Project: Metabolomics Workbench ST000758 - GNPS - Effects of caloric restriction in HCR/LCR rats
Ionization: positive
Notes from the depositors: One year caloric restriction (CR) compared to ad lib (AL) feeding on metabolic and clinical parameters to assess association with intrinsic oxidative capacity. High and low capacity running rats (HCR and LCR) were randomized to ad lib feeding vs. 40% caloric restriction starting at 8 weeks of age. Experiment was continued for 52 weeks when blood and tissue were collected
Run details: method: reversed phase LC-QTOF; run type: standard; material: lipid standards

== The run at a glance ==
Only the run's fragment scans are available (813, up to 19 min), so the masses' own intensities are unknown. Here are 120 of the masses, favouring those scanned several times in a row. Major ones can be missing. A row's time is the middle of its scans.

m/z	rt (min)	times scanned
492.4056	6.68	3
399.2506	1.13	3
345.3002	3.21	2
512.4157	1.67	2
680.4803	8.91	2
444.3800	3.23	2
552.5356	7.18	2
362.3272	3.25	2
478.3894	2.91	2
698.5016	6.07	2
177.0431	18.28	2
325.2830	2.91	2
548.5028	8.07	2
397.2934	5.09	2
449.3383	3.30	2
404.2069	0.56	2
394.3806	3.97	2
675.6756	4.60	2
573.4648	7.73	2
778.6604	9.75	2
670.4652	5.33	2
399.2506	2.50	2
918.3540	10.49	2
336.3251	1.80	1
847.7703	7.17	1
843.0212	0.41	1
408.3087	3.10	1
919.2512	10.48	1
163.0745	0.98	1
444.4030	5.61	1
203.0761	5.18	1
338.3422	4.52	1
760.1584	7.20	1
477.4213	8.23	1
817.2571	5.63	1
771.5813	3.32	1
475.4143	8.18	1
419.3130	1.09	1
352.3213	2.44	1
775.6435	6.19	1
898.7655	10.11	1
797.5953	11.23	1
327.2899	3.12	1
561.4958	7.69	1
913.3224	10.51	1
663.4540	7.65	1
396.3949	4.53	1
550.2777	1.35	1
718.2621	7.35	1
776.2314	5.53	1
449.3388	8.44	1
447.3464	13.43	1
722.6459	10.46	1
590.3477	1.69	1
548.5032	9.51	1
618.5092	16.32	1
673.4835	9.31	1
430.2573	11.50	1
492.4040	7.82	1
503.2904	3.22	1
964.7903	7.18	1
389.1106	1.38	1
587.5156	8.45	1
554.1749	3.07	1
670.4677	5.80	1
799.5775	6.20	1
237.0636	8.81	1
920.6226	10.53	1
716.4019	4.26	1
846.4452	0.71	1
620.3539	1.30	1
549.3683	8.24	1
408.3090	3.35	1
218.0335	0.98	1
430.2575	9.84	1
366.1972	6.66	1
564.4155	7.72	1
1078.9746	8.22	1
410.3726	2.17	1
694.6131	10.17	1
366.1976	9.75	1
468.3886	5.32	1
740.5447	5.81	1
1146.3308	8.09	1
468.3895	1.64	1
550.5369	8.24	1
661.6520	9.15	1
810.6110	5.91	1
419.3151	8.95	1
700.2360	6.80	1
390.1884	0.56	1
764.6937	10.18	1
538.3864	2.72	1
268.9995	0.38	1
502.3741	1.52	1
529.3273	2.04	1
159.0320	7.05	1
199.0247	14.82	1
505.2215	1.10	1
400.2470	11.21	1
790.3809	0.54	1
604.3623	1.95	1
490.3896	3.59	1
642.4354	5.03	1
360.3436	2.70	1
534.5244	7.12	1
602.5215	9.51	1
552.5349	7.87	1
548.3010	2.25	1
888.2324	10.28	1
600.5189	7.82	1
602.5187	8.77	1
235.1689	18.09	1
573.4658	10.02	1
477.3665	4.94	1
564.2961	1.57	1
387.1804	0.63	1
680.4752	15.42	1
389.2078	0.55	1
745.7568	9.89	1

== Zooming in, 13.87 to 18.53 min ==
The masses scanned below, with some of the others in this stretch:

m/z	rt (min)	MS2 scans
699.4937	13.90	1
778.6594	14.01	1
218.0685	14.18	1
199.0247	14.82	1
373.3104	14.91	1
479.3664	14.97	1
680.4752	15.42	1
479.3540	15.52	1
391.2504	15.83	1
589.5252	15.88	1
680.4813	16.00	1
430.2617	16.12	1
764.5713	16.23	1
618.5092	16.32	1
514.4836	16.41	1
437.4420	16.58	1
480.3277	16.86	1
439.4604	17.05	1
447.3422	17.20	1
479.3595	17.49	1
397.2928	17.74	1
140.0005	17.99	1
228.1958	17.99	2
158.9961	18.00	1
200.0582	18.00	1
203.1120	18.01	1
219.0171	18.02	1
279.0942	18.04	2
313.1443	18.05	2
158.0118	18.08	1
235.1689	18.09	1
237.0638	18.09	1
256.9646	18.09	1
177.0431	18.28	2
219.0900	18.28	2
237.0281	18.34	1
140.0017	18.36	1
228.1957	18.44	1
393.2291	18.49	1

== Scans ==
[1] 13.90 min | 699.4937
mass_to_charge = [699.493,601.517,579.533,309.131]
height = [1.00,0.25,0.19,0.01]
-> Probably PA 34:0, C37H73O8P, as [M+Na]+. This ion alone may not settle the call.
Peak formulas, by exact mass:
579.533 = C35H72NaO4+ (C2HO4P lost)
601.517 = C37H70NaO4+ (H3PO4 lost)
699.493 = C37H73NaO8P+ (precursor)

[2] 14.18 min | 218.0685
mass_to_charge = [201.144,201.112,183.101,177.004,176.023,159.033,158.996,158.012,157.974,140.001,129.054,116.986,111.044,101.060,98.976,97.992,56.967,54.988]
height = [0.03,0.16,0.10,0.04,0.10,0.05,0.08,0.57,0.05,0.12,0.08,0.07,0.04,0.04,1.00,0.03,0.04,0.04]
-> Likely calcium adduct ion: CaC7H16NO4+.

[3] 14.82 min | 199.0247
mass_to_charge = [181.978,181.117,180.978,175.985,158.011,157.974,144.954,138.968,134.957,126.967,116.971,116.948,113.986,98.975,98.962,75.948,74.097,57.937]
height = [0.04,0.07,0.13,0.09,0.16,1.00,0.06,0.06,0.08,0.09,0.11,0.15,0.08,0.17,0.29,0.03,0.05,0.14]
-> Likely inorganic or metal-containing ion.

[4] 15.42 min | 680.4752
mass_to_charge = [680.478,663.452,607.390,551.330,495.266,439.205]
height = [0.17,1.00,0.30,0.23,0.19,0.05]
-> [M+NH4]+ of C42H63O4P; probably Tris(2,4-di-tert-butylphenyl)phosphate, CC(C)(C)c1ccc(OP(=O)(Oc2ccc(C(C)(C)C)cc2C(C)(C)C)Oc2ccc(C(C)(C)C)cc2C(C)(C)C)c(C(C)(C)C)c1 or a near isomer. Likely class: Organic phosphoric acids and derivatives.
Possible structures for C42H63O4P [M+NH4]+ (probability):
Tris(2,4-di-tert-butylphenyl)phosphate, CC(C)(C)c1ccc(OP(=O)(Oc2ccc(C(C)(C)C)cc2C(C)(C)C)Oc2ccc(C(C)(C)C)cc2C(C)(C)C)c(C(C)(C)C)c1 (0.36)
tris(3,5-ditert-butylphenyl) phosphate, CC(C)(C)c1cc(OP(=O)(Oc2cc(C(C)(C)C)cc(C(C)(C)C)c2)Oc2cc(C(C)(C)C)cc(C(C)(C)C)c2)cc(C(C)(C)C)c1 (0.04)
not listed (0.60)
Peak formulas, by exact mass:
439.205 = C26H32O4P+
495.266 = C30H40O4P+ (C12H27N lost)
551.330 = C34H48O4P+ (C8H19N lost)
607.390 = C38H56O4P+ (C4H11N lost)
663.452 = C42H64O4P+ (NH3 lost)
680.478 = C42H67NO4P+ (precursor)

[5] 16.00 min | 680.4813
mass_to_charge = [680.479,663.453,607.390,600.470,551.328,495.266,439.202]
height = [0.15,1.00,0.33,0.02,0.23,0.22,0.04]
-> [M+NH4]+ of C42H63O4P; probably Tris(2,4-di-tert-butylphenyl)phosphate, CC(C)(C)c1ccc(OP(=O)(Oc2ccc(C(C)(C)C)cc2C(C)(C)C)Oc2ccc(C(C)(C)C)cc2C(C)(C)C)c(C(C)(C)C)c1 or a near isomer. Likely class: Organic phosphoric acids and derivatives.
Possible structures for C42H63O4P [M+NH4]+ (probability):
Tris(2,4-di-tert-butylphenyl)phosphate, CC(C)(C)c1ccc(OP(=O)(Oc2ccc(C(C)(C)C)cc2C(C)(C)C)Oc2ccc(C(C)(C)C)cc2C(C)(C)C)c(C(C)(C)C)c1 (0.36)
tris(3,5-ditert-butylphenyl) phosphate, CC(C)(C)c1cc(OP(=O)(Oc2cc(C(C)(C)C)cc(C(C)(C)C)c2)Oc2cc(C(C)(C)C)cc(C(C)(C)C)c2)cc(C(C)(C)C)c1 (0.04)
not listed (0.60)
Peak formulas, by exact mass:
495.266 = C30H40O4P+ (C12H27N lost)
551.328 = C34H48O4P+ (C8H19N lost)
607.390 = C38H56O4P+ (C4H11N lost)
663.453 = C42H64O4P+ (NH3 lost)
680.479 = C42H67NO4P+ (precursor)

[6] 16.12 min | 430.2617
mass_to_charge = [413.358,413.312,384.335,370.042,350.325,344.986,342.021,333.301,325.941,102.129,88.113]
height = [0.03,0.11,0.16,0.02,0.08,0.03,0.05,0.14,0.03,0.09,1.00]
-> Formula candidates: C22H40NO5S+, score 0.08. By mass alone: 88.113 C5H14N+.

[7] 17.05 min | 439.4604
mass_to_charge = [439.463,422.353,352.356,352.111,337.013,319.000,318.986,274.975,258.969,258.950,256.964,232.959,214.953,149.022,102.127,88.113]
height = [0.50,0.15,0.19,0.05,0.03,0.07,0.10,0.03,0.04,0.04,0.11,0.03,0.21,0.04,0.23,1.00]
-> Formula candidates: C28H59N2O+, score 0.09. By mass alone: 102.127 C6H16N+, 88.113 C5H14N+.

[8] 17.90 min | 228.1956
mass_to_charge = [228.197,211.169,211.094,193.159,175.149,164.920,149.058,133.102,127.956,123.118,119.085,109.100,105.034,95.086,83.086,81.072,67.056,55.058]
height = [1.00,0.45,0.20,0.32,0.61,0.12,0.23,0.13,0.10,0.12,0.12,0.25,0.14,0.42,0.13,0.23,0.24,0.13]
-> Formula candidates: C13H26NO2+, score 0.84. Top candidate: [M+H]+ of C13H25NO2. If C13H26NO2+: fragments: 211.169 C13H23O2+, 193.159 C13H21O+, 175.149 C13H19+, 133.102 C10H13+, 119.085 C9H11+, 95.086 C7H11+, 83.086 C6H11+. Precursor loses NH3 to 211.169, H2O + NH3 to 193.159.

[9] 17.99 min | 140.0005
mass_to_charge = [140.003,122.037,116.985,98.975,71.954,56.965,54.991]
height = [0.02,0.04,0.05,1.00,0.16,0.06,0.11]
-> Likely inorganic or metal-containing ion.

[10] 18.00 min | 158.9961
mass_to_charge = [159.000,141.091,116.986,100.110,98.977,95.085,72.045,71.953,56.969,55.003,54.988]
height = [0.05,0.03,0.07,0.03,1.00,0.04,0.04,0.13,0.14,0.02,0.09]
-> Likely inorganic or metal-containing ion.

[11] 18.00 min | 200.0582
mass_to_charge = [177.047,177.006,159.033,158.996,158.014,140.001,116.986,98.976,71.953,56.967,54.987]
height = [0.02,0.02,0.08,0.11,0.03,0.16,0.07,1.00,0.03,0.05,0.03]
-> Likely calcium adduct ion: CaC7H14NO3+.

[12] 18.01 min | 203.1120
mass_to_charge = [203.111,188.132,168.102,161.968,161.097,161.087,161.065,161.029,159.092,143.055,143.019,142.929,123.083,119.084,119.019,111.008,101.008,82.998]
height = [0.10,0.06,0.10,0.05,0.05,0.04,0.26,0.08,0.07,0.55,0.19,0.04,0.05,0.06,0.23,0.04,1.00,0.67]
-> Precursor loses C3H6 to 161.065.

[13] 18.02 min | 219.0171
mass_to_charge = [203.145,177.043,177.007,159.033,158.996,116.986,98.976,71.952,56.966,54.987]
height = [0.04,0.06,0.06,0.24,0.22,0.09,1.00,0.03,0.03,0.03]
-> Likely metal adduct ion.

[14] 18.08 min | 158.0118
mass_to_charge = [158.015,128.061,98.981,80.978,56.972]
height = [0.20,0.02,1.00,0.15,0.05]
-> Likely inorganic or metal-containing ion. A better scan would help confirm this.

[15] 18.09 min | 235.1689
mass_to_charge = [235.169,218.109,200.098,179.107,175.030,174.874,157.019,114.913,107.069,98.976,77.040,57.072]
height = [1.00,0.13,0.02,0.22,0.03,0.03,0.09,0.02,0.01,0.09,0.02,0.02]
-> Likely formula C15H22O2 ([M+H]+, ion C15H23O2+).

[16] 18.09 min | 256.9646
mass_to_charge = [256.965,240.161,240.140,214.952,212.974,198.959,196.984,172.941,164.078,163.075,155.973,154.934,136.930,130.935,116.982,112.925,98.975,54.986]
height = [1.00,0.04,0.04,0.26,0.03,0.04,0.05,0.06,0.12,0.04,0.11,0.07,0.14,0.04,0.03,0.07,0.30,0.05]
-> Likely inorganic or metal-containing ion.

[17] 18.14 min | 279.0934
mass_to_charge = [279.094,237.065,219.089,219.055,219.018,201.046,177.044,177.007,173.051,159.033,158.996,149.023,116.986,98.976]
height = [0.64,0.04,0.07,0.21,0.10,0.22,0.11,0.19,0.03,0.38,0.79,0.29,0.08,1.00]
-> Composition C18H16OP+; not identified further. Much of the strong signal is not assigned to this ion.

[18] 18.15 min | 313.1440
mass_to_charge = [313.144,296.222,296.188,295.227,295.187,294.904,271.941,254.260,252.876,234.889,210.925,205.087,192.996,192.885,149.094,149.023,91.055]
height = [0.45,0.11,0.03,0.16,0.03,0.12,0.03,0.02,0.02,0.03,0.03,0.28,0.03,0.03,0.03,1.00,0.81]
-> [M+H]+ of C19H20O4; probably Benzyl butyl phthalate, CCCCOC(=O)c1ccccc1C(=O)OCc1ccccc1 or a near isomer. A better scan would help confirm this.
Peak formulas, by exact mass:
91.055 = C7H7+
149.023 = C8H5O3+ (C11H16O lost)
205.087 = C12H13O3+ (C7H8O lost)
313.144 = C19H21O4+ (precursor)

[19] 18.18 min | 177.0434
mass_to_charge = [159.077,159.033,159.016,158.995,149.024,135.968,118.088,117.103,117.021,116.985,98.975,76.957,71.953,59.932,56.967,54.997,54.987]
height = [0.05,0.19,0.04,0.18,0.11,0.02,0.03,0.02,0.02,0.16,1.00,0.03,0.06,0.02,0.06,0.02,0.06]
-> Likely metal adduct ion.

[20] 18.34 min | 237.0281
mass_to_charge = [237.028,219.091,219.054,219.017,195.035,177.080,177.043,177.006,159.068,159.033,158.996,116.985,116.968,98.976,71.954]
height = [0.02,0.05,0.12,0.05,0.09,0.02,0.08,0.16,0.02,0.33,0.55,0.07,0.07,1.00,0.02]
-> Likely metal adduct ion.

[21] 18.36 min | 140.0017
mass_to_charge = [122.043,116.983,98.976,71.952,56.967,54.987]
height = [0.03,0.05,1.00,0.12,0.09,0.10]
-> Likely inorganic or metal-containing ion.

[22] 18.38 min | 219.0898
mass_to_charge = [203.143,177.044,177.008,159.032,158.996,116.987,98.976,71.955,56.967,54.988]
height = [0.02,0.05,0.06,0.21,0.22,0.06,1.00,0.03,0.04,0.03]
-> Likely metal adduct ion.

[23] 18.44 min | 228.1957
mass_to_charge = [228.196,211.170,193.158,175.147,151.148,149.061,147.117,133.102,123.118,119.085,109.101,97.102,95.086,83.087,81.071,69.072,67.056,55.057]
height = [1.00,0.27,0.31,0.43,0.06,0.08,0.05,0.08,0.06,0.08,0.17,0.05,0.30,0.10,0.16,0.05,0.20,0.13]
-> Composition C13H26NO2+; not identified further. Likely class: Fatty Acyls.
Peak formulas, by exact mass:
95.086 = C7H11+ (C6H15NO2 lost)
109.101 = C8H13+ (C5H13NO2 lost)
119.085 = C9H11+
123.118 = C9H15+ (C4H11NO2 lost)
133.102 = C10H13+
147.117 = C11H15+
151.148 = C11H19+ (C2H7NO2 lost)
193.158 = C13H21O+ (H2O + NH3 lost)
211.170 = C13H23O2+ (NH3 lost)
228.196 = C13H26NO2+ (precursor)

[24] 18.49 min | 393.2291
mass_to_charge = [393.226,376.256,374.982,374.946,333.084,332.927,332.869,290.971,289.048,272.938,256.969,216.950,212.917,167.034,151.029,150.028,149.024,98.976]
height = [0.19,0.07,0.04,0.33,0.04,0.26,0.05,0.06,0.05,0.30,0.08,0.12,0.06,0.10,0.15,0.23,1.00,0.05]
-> Likely formula C22H32O6 ([M+H]+, ion C22H33O6+).

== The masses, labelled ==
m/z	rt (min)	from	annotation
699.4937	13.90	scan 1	likely PA 34:0, C37H73O8P [M+Na]+
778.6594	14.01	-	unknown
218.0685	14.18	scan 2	probably a calcium adduct ion
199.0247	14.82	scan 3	probably an inorganic or metal-containing ion
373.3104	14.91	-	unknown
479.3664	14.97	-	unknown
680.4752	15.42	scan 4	likely Tris(2,4-di-tert-butylphenyl)phosphate or an isomer, C42H63O4P [M+NH4]+, usually a lab contaminant
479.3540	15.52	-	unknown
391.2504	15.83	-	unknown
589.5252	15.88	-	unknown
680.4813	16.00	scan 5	likely Tris(2,4-di-tert-butylphenyl)phosphate or an isomer, C42H63O4P [M+NH4]+, usually a lab contaminant
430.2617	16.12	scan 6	unknown
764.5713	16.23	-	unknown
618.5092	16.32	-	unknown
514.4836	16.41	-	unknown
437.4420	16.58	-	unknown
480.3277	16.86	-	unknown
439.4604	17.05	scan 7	unknown
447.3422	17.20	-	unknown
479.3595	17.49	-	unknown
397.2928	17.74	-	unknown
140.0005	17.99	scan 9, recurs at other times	probably an inorganic or metal-containing ion (perhaps background, or a peak's tail)
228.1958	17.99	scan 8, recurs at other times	unknown (perhaps background, or a peak's tail)
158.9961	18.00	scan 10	probably an inorganic or metal-containing ion
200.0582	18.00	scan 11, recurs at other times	probably a calcium adduct ion (perhaps background, or a peak's tail)
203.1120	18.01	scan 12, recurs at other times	unknown (perhaps background, or a peak's tail)
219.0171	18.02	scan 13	probably a metal adduct ion
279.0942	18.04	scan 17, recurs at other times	probably C18H16OP+ (the spectrum may be mixed) (perhaps background, or a peak's tail)
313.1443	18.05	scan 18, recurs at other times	likely Benzyl butyl phthalate or an isomer, C19H20O4 [M+H]+, usually a lab contaminant (perhaps background, or a peak's tail)
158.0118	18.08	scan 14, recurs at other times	probably an inorganic or metal-containing ion (perhaps background, or a peak's tail)
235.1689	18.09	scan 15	probably C15H22O2 [M+H]+
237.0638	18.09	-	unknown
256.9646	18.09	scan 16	probably an inorganic or metal-containing ion
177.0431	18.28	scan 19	probably a metal adduct ion
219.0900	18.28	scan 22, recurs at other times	probably a metal adduct ion (perhaps background, or a peak's tail)
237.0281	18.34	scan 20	probably a metal adduct ion
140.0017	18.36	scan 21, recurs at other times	probably an inorganic or metal-containing ion (perhaps background, or a peak's tail)
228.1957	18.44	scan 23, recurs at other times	C13H26NO2+ (perhaps background, or a peak's tail)
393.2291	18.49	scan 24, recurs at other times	probably C22H32O6 [M+H]+ (perhaps background, or a peak's tail)